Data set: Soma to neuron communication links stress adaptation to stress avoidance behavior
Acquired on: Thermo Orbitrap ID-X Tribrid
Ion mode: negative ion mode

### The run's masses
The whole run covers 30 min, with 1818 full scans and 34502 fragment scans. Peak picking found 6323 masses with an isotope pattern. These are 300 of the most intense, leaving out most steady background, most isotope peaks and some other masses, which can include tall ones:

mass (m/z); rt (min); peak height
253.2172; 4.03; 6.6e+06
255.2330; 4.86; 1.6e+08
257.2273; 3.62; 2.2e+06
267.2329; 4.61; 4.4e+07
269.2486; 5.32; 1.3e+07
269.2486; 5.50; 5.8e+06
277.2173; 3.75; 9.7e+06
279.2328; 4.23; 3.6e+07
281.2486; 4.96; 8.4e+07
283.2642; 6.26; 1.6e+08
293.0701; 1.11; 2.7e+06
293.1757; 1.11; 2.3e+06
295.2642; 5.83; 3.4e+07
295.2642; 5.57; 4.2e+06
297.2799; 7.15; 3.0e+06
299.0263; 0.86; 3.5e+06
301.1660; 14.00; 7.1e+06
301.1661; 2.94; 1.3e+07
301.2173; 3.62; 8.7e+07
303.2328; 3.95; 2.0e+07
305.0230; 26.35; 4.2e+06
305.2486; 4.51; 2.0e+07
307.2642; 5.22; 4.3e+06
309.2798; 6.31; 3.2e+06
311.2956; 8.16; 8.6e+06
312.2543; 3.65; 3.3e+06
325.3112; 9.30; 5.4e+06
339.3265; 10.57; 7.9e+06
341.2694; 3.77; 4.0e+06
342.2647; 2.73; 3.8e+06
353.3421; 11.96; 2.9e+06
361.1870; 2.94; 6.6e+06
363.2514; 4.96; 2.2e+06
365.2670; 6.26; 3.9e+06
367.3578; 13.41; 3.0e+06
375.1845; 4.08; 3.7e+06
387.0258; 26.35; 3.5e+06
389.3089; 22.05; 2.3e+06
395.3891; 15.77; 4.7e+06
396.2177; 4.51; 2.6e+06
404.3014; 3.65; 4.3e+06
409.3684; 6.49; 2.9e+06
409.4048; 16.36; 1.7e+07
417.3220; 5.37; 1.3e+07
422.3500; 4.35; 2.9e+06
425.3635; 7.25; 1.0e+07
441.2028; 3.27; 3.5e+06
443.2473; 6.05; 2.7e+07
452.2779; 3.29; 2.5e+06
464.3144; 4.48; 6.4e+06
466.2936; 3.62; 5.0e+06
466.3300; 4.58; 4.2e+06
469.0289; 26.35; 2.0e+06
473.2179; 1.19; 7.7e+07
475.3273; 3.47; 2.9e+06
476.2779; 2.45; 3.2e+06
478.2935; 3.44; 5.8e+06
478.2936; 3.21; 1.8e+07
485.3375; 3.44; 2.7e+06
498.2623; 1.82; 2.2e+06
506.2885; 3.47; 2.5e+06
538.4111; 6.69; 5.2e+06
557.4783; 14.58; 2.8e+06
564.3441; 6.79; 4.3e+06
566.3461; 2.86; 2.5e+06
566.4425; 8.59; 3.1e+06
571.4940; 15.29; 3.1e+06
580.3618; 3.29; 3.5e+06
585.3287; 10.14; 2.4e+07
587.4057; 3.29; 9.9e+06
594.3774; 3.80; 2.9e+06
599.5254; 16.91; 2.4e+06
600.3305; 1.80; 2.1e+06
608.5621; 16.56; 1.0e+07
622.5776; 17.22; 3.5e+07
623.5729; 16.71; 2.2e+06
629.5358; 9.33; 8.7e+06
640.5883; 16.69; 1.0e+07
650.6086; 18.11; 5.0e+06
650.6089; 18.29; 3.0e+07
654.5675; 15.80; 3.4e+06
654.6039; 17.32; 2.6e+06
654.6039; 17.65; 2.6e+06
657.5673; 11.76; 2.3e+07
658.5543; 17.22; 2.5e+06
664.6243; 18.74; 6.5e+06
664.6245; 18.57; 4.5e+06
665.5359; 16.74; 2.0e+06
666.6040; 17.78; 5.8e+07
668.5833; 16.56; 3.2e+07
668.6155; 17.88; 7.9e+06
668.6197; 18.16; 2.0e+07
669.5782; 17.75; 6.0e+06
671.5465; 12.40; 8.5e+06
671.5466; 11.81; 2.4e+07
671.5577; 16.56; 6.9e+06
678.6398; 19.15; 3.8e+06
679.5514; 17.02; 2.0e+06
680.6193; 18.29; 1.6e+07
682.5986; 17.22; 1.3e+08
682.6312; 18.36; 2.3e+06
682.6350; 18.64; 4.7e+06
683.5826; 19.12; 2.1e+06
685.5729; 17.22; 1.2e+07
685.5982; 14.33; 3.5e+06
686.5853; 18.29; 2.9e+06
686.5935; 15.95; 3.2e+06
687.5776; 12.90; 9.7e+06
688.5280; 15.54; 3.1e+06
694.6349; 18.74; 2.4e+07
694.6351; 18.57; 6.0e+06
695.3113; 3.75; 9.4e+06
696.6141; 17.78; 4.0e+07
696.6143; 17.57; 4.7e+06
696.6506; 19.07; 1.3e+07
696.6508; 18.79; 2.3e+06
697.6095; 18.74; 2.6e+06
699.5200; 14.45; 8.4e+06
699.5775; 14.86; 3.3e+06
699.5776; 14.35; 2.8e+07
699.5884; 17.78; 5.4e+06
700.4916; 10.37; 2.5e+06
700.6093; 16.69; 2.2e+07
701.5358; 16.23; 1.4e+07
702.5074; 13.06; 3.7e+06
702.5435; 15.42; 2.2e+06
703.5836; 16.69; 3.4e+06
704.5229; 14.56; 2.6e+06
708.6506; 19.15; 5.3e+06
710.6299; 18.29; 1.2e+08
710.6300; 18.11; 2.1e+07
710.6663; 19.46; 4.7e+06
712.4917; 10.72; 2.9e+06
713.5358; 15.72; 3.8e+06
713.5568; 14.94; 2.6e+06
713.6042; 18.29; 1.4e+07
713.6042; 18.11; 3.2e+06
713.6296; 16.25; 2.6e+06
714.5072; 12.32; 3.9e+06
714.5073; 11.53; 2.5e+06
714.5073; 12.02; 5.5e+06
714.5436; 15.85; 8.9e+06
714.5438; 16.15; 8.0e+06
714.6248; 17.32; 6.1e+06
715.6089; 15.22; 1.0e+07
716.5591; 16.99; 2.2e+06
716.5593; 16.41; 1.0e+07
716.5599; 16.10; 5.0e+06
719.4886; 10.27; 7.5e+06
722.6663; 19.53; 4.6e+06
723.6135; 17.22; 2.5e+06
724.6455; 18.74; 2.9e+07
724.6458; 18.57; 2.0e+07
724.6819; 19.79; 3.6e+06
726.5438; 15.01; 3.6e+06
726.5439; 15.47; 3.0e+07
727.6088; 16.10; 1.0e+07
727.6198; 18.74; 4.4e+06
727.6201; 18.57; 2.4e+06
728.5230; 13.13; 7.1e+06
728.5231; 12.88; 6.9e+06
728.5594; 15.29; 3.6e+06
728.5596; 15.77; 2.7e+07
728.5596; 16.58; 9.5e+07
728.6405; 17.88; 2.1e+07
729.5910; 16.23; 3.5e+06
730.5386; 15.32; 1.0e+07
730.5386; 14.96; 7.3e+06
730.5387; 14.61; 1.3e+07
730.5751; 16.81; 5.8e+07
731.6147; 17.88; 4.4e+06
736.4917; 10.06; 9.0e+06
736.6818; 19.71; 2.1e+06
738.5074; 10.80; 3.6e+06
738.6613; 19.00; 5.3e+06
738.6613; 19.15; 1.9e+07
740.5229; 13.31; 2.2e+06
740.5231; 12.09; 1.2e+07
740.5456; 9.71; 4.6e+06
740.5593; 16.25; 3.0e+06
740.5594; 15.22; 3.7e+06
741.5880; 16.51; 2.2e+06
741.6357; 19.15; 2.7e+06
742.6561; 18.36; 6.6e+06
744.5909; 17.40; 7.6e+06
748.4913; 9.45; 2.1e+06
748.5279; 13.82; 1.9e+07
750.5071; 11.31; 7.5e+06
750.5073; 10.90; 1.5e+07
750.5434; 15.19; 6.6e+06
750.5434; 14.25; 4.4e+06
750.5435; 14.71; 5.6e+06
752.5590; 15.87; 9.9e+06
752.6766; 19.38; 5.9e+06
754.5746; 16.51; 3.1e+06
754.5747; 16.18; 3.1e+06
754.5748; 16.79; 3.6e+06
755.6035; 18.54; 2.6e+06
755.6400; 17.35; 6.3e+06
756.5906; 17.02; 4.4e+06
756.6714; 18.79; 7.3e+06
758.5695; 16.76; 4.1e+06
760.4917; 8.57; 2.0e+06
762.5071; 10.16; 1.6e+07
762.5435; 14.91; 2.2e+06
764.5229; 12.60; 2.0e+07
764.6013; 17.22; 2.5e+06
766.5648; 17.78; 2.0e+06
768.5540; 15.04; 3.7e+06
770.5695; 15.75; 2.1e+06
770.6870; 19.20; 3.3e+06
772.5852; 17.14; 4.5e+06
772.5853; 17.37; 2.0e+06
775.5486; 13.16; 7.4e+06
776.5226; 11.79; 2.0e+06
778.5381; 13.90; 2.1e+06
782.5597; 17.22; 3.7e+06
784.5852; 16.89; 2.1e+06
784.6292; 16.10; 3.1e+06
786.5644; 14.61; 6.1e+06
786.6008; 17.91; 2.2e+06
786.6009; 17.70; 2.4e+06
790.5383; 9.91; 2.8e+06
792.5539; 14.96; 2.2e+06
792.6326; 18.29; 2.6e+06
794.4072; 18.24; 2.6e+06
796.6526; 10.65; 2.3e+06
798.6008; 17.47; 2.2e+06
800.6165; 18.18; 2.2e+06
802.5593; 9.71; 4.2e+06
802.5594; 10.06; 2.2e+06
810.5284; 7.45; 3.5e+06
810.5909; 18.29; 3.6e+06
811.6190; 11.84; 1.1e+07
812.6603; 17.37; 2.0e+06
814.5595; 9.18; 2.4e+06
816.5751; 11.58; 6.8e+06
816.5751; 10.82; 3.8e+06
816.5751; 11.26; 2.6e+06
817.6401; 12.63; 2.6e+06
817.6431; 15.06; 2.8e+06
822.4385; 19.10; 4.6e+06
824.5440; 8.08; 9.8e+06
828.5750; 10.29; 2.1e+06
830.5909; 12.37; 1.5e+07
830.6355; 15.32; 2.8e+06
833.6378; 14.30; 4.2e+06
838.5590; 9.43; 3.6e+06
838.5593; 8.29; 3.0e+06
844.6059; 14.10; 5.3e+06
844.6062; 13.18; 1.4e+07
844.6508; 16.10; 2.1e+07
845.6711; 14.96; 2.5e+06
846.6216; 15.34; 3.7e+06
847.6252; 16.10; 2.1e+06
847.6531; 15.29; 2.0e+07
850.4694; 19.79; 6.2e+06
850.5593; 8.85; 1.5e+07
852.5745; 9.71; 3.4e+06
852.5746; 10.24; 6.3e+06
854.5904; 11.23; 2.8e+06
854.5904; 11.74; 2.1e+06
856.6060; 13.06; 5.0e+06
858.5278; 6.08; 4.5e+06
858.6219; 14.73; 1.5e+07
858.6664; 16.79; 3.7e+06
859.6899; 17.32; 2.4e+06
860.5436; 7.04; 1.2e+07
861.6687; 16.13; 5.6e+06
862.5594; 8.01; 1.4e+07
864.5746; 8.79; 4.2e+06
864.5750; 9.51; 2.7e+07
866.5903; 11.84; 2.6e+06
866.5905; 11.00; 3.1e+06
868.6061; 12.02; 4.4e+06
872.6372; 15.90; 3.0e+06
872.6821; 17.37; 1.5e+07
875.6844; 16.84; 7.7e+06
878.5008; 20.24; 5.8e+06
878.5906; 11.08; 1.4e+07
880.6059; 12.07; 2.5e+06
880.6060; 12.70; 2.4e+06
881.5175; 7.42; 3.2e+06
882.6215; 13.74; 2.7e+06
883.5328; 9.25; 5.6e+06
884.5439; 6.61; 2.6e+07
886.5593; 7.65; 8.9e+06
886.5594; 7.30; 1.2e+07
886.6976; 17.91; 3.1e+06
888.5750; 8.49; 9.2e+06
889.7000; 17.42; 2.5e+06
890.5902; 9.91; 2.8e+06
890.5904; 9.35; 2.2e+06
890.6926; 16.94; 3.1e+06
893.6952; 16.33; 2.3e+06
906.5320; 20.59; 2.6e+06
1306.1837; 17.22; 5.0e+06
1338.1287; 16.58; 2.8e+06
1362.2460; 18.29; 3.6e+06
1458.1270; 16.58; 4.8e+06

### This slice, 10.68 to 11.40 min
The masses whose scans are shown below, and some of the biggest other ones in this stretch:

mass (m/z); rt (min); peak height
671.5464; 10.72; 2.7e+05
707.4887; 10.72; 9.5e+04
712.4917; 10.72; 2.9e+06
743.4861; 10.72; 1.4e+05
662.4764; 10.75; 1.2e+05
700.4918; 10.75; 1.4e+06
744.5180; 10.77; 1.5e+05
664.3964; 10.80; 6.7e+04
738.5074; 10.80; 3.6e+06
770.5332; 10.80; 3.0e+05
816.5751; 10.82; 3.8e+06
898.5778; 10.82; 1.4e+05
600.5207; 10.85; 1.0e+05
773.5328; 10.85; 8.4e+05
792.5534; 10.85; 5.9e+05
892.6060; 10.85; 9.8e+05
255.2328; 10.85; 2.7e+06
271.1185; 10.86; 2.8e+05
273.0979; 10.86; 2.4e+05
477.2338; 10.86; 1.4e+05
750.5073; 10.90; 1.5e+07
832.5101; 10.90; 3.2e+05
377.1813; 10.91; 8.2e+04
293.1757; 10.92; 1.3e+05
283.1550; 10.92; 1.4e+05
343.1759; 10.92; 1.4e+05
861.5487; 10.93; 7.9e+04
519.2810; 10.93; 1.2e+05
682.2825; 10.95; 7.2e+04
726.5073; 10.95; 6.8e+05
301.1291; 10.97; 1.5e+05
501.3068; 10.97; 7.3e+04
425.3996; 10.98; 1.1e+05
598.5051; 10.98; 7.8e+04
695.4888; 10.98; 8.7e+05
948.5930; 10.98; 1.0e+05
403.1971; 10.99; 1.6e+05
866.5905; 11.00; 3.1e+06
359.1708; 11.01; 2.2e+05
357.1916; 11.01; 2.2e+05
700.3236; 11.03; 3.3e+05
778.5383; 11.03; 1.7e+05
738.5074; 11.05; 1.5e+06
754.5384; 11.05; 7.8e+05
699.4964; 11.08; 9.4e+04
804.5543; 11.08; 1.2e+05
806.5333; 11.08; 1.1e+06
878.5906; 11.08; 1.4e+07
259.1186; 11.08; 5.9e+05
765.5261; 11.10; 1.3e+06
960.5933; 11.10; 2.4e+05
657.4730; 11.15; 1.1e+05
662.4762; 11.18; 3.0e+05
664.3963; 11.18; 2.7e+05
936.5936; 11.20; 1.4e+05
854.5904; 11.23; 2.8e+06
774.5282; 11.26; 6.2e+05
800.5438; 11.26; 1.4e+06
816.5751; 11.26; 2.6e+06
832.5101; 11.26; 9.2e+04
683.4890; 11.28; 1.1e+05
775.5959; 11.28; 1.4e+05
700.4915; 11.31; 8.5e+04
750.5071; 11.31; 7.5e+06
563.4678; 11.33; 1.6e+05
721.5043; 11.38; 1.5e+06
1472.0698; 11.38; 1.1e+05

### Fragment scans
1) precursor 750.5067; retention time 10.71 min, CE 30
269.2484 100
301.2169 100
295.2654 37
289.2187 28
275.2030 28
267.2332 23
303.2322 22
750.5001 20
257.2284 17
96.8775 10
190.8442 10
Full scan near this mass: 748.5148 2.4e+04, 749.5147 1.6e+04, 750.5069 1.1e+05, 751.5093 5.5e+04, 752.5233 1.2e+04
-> C42H73NO8P-; most likely C42H74NO8P as [M-H]-. No structure assigned. Class: Glycerophospholipids.
Peak assignments: m/z 750.5001 C42H73NO8P- (precursor); m/z 303.2322 C20H31O2-; m/z 301.2169 C20H29O2-; m/z 269.2484 C17H33O2-; m/z 267.2332 C17H31O2-; m/z 257.2284 C19H29-

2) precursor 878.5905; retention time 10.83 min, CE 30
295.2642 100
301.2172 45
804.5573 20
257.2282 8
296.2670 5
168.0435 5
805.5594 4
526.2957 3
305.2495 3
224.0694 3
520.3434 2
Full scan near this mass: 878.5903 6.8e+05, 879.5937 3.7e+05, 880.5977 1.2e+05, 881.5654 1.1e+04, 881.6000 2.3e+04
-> Level 3: PC 19:1_20:5 | C47H82NO8P | [M+CH3COO]-.
Peak assignments: m/z 804.5573 C46H79NO8P-; m/z 301.2172 C20H29O2-; m/z 295.2642 C19H35O2-; m/z 257.2282 C19H29-; m/z 168.0435 C4H11NO4P-

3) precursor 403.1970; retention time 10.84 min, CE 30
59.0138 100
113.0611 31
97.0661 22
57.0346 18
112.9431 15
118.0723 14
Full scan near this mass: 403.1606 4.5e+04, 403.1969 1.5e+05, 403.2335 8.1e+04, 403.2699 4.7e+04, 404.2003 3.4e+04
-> Composition C19H31O9-; not identified further.
Peak assignments: m/z 113.0611 C6H9O2-; m/z 97.0661 C6H9O-; m/z 59.0138 C2H3O2-; m/z 57.0346 C3H5O-

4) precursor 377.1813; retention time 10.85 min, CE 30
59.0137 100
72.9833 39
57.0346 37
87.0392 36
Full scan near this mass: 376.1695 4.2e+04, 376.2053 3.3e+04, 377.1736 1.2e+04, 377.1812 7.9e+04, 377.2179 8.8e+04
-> Ion formula probably C17H29O9-. The spectrum may be mixed.
Peak assignments: m/z 59.0137 C2H3O2-; m/z 57.0346 C3H5O-

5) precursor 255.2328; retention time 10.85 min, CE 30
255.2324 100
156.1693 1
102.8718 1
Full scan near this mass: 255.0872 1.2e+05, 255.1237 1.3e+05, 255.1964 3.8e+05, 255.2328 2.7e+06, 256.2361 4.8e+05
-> Ion formula probably C16H31O2-. This scan alone may not settle the call.

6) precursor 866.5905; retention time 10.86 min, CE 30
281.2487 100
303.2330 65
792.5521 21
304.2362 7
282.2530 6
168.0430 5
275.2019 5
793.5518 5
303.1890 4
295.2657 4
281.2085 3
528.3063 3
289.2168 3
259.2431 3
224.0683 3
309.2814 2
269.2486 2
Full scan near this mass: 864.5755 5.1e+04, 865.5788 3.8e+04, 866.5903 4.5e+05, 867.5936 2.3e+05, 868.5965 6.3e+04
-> Fragments are those of a phosphatidylcholine. Mass fits PC 18:1_20:4, C46H82NO8P, as [M+CH3COO]-.
Peak assignments: m/z 303.2330 C20H31O2-; m/z 281.2487 C18H33O2-; m/z 275.2019 C18H27O2-; m/z 168.0430 C4H11NO4P-

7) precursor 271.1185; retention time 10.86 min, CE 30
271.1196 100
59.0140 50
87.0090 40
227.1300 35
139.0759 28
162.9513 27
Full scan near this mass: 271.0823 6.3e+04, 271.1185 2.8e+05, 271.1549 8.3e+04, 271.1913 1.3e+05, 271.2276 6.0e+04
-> Ion formula probably C13H19O6-. The spectrum may be mixed.
Structure candidates for C13H20O6 [M-H]-, most likely first: Asperitaconic acid B, C=C(C(=O)O)C(CCCCCCOC(C)=O)C(=O)O, p=0.14; 6-Acetoxy-piliformic-acid, CC(=O)OCCCCCC=C(C(=O)O)C(C)C(=O)O, p=0.06; none of these, p=0.80
Peak assignments: m/z 271.1196 C13H19O6- (precursor); m/z 139.0759 C8H11O2-; m/z 87.0090 C3H3O3-; m/z 59.0140 C2H3O2-

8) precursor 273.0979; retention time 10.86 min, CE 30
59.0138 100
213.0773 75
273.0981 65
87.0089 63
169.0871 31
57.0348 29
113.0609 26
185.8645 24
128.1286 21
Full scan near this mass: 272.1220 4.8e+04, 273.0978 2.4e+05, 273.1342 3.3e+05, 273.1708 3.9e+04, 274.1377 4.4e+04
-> Composition C12H17O7-; not identified further.
Peak assignments: m/z 273.0981 C12H17O7- (precursor); m/z 213.0773 C10H13O5-; m/z 169.0871 C9H13O3-; m/z 113.0609 C6H9O2-; m/z 87.0089 C3H3O3-; m/z 59.0138 C2H3O2-; m/z 57.0348 C3H5O-

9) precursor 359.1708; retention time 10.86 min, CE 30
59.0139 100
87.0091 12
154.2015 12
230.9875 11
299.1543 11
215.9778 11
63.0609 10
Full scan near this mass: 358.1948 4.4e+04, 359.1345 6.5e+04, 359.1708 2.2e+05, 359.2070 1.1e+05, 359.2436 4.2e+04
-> Ion formula probably C17H27O8-.
Peak assignments: m/z 87.0091 C3H3O3-; m/z 59.0139 C2H3O2-

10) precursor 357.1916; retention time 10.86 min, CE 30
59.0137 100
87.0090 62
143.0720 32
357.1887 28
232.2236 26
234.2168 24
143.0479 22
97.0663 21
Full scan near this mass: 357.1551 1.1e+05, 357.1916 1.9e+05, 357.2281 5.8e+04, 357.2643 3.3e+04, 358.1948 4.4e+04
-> Composition C18H29O7-; not identified further.
Peak assignments: m/z 357.1887 C18H29O7- (precursor); m/z 143.0720 C7H11O3-; m/z 97.0663 C6H9O-; m/z 87.0090 C3H3O3-; m/z 59.0137 C2H3O2-

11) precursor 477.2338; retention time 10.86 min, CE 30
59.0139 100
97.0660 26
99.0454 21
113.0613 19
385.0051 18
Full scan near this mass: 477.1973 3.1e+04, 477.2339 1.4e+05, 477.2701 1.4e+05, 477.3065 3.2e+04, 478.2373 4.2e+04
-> Ion formula probably C22H37O11-. The spectrum may be mixed.
Peak assignments: m/z 113.0613 C6H9O2-; m/z 99.0454 C5H7O2-; m/z 97.0660 C6H9O-; m/z 59.0139 C2H3O2-

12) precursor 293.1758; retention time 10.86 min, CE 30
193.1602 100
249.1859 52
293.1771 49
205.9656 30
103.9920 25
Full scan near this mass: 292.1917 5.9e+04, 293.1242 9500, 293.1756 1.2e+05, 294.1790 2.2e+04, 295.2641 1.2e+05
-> C17H25O4-; most likely C17H26O4 as [M-H]-. No structure assigned.
Peak assignments: m/z 293.1771 C17H25O4- (precursor); m/z 249.1859 C16H25O2-; m/z 193.1602 C13H21O-

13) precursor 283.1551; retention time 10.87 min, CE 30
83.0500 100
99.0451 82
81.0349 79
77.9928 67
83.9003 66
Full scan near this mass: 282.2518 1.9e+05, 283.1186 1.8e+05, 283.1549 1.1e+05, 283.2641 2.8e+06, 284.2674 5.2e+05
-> Composition C15H23O5-; not identified further.
Peak assignments: m/z 99.0451 C5H7O2-; m/z 83.0500 C5H7O-; m/z 81.0349 C5H5O-

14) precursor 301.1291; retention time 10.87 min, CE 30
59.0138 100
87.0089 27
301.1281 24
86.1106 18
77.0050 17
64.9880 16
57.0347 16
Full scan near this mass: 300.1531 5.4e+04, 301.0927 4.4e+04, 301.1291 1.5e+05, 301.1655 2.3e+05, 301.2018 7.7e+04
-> Composition C14H21O7-; not identified further. This scan alone may not settle the call. The spectrum may be mixed.
Peak assignments: m/z 301.1281 C14H21O7- (precursor); m/z 87.0089 C3H3O3-; m/z 59.0138 C2H3O2-; m/z 57.0347 C3H5O-

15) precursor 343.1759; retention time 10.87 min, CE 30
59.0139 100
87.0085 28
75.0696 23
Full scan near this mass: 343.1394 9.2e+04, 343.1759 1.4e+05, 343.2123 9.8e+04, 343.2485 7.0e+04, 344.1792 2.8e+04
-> Composition C17H27O7-; not identified further.
Peak assignments: m/z 87.0085 C3H3O3-; m/z 59.0139 C2H3O2-

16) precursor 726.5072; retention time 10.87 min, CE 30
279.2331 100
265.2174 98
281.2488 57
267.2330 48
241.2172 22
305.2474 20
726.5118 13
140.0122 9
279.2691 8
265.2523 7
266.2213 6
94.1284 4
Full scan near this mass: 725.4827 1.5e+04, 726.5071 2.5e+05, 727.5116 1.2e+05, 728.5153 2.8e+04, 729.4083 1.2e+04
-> [M-H]- of PE 35:3, C40H74NO8P (rule-based lipid annotation). Sum composition; the individual chains are not resolved.
Peak assignments: m/z 726.5118 C40H73NO8P- (precursor); m/z 281.2488 C18H33O2-; m/z 279.2691 C19H35O-; m/z 279.2331 C18H31O2-; m/z 267.2330 C17H31O2-; m/z 265.2174 C17H29O2-; m/z 241.2172 C15H29O2-; m/z 140.0122 C2H7NO4P-

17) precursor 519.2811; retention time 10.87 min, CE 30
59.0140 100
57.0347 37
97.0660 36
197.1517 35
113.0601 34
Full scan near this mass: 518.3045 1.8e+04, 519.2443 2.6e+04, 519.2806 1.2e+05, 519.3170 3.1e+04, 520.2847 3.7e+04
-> Ion formula probably C25H43O11-. This scan alone may not settle the call.
Peak assignments: m/z 113.0601 C6H9O2-; m/z 97.0660 C6H9O-; m/z 59.0140 C2H3O2-; m/z 57.0347 C3H5O-

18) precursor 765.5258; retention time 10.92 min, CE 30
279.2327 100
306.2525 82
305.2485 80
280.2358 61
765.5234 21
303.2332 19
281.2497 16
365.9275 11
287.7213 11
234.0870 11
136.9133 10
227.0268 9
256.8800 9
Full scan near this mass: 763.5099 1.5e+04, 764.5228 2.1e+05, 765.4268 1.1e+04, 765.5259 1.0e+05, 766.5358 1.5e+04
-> Lipid PE 38:5 (C43H76NO8P, [M-H]-); chains and positions are not fixed. What was isolated is the M+1 isotope of that ion.

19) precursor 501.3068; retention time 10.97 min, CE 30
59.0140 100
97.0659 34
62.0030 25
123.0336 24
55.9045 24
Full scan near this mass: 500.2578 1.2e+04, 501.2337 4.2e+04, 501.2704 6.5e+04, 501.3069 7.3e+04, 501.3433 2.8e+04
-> Candidate ion formulas, none certain: C26H45O9-, score 0.53. Under C26H45O9-: assigned product ions: 97.0659 C6H9O-, 59.0140 C2H3O2-. The spectrum may be mixed.

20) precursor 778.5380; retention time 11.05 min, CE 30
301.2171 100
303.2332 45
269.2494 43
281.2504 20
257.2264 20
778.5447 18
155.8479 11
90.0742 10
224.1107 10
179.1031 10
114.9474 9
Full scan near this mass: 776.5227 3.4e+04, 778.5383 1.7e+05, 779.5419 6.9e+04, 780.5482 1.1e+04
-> C44H77NO8P-; most likely C44H78NO8P as [M-H]-. No structure assigned. Class: Glycerophospholipids.
Peak assignments: m/z 778.5447 C44H77NO8P- (precursor); m/z 303.2332 C20H31O2-; m/z 301.2171 C20H29O2-; m/z 269.2494 C17H33O2-

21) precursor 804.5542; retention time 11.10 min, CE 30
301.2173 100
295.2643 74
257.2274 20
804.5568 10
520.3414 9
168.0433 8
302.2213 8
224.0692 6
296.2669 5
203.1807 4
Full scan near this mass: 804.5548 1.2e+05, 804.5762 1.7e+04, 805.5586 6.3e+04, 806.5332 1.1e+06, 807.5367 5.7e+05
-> This mass peaks at the same time as that of scan 2, whose fragments include this mass, so it may be a piece broken off in the ion source. Without that clue: Ion formula probably C46H79NO8P-.
Peak assignments: m/z 804.5568 C46H79NO8P- (precursor); m/z 520.3414 C26H51NO7P-; m/z 301.2173 C20H29O2-; m/z 295.2643 C19H35O2-; m/z 257.2274 C19H29-; m/z 224.0692 C7H15NO5P-; m/z 168.0433 C4H11NO4P-

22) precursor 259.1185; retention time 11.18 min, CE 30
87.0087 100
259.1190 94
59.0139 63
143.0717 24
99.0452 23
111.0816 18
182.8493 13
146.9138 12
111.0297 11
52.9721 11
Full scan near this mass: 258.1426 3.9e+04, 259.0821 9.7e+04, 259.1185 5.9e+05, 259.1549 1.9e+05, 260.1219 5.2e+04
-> Composition C12H19O6-; not identified further.
Peak assignments: m/z 259.1190 C12H19O6- (precursor); m/z 143.0717 C7H11O3-; m/z 111.0816 C7H11O-; m/z 111.0297 C2H7O5-; m/z 99.0452 C5H7O2-; m/z 87.0087 C3H3O3-; m/z 59.0139 C2H3O2-

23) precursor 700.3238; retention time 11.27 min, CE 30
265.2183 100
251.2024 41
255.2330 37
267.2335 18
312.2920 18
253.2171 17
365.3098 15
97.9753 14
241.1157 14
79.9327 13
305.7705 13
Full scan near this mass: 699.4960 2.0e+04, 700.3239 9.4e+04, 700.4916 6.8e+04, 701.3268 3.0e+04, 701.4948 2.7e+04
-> C38H44F2N7O2S- fits the precursor's mass; [M-H]- of C38H45F2N7O2S. Structure not assigned.
Peak assignments: m/z 267.2335 C17H31O2-; m/z 265.2183 C10H29N6S-; m/z 255.2330 C16H31O2-; m/z 253.2171 C16H29O2-; m/z 241.1157 C12H15F2N2O-

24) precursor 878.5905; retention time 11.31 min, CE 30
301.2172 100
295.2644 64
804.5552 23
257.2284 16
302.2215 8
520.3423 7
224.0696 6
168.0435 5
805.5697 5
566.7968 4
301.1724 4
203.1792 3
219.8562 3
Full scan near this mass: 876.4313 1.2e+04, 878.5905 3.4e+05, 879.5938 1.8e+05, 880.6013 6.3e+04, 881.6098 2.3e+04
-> Level 3: PC 19:1_20:5 | C47H82NO8P | [M+CH3COO]-. Chain lengths come from the fragments; sn-positions and double-bond positions are open.
Peak assignments: m/z 804.5552 C46H79NO8P-; m/z 520.3423 C26H51NO7P-; m/z 301.2172 C20H29O2-; m/z 295.2644 C19H35O2-; m/z 257.2284 C19H29-; m/z 224.0696 C7H15NO5P-; m/z 168.0435 C4H11NO4P-

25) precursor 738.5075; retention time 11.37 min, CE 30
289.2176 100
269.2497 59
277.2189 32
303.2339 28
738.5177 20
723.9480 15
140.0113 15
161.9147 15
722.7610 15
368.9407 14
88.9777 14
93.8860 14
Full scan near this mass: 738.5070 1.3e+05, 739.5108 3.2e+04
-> [M-H]- of PE 17:0_19:4, C41H74NO8P (rule-based lipid annotation).
Peak assignments: m/z 303.2339 C20H31O2-; m/z 289.2176 C19H29O2-; m/z 140.0113 C2H7NO4P-

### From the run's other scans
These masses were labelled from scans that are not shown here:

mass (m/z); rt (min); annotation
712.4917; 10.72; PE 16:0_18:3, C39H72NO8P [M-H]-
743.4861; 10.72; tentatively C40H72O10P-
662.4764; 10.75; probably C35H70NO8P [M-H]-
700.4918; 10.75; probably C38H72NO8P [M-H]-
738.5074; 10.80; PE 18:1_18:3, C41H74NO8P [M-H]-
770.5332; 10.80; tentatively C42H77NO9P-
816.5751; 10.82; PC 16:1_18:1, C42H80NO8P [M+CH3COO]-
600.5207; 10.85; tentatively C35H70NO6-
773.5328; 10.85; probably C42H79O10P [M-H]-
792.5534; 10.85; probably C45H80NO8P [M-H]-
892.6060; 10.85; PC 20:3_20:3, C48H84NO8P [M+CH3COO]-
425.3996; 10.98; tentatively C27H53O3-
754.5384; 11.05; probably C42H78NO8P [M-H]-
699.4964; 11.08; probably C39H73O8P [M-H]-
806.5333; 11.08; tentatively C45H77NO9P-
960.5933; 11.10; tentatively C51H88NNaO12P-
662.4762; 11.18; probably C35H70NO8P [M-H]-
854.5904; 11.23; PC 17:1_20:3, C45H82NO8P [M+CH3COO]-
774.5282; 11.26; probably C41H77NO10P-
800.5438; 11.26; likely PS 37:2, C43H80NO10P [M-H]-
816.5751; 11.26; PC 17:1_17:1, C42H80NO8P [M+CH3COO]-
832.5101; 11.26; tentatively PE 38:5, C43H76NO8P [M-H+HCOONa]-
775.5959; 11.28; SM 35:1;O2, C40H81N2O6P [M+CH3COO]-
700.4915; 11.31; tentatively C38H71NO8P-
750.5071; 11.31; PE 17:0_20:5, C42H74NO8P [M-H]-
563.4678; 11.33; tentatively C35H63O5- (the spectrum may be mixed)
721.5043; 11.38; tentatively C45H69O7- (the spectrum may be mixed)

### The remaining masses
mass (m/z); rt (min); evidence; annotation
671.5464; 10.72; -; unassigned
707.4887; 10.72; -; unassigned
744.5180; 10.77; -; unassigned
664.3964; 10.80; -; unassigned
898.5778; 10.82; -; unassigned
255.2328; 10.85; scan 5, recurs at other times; tentatively C16H31O2- (perhaps background, or a peak's tail)
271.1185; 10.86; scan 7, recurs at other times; tentatively C13H19O6- (the spectrum may be mixed) (perhaps background, or a peak's tail)
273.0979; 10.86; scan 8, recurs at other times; C12H17O7- (perhaps background, or a peak's tail)
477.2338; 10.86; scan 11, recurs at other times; tentatively C22H37O11- (the spectrum may be mixed) (perhaps background, or a peak's tail)
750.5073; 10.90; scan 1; probably C42H74NO8P [M-H]-
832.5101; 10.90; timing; probably [M-H+CH3COONa]- of the molecule that gives 750.5073 (C42H74NO8P)
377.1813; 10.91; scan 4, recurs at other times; tentatively C17H29O9- (the spectrum may be mixed) (perhaps background, or a peak's tail)
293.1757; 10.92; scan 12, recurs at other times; probably C17H26O4 [M-H]- (perhaps background, or a peak's tail)
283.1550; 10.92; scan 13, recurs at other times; C15H23O5- (perhaps background, or a peak's tail)
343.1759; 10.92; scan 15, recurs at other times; C17H27O7- (perhaps background, or a peak's tail)
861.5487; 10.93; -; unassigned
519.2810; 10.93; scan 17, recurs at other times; tentatively C25H43O11- (perhaps background, or a peak's tail)
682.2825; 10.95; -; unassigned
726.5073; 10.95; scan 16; PE 35:3, C40H74NO8P [M-H]-
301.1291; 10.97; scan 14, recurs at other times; probably C14H21O7- (the spectrum may be mixed) (perhaps background, or a peak's tail)
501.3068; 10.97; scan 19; unassigned
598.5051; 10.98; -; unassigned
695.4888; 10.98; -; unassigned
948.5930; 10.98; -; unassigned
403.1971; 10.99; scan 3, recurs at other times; C19H31O9- (perhaps background, or a peak's tail)
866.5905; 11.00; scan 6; PC 18:1_20:4, C46H82NO8P [M+CH3COO]-
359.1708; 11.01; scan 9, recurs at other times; tentatively C17H27O8- (perhaps background, or a peak's tail)
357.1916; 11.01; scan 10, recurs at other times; C18H29O7- (perhaps background, or a peak's tail)
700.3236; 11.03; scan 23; probably C38H45F2N7O2S [M-H]-
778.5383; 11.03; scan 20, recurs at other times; probably C44H78NO8P [M-H]- (perhaps background, or a peak's tail)
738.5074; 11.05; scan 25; PE 17:0_19:4, C41H74NO8P [M-H]-
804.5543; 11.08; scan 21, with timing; C46H79NO8P-, probably an in-source fragment of the molecule that gives 878.5906 (PC 19:1_20:5)
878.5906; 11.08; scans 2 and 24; PC 19:1_20:5, C47H82NO8P [M+CH3COO]-
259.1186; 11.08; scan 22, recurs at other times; C12H19O6- (perhaps background, or a peak's tail)
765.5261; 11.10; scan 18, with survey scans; probably an isotope peak of 764.5227
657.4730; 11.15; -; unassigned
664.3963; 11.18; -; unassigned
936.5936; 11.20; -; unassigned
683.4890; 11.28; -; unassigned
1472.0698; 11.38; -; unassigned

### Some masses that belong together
- At 10.90 min, 2 masses probably come from one molecule, C42H74NO8P: 750.5073 [M-H]- and 832.5101 [M-H+CH3COONa]-.
- At 11.08 min, 2 masses probably come from one molecule, PC 19:1_20:5 (C47H82NO8P): 878.5906 [M+CH3COO]- and 804.5543 fragment.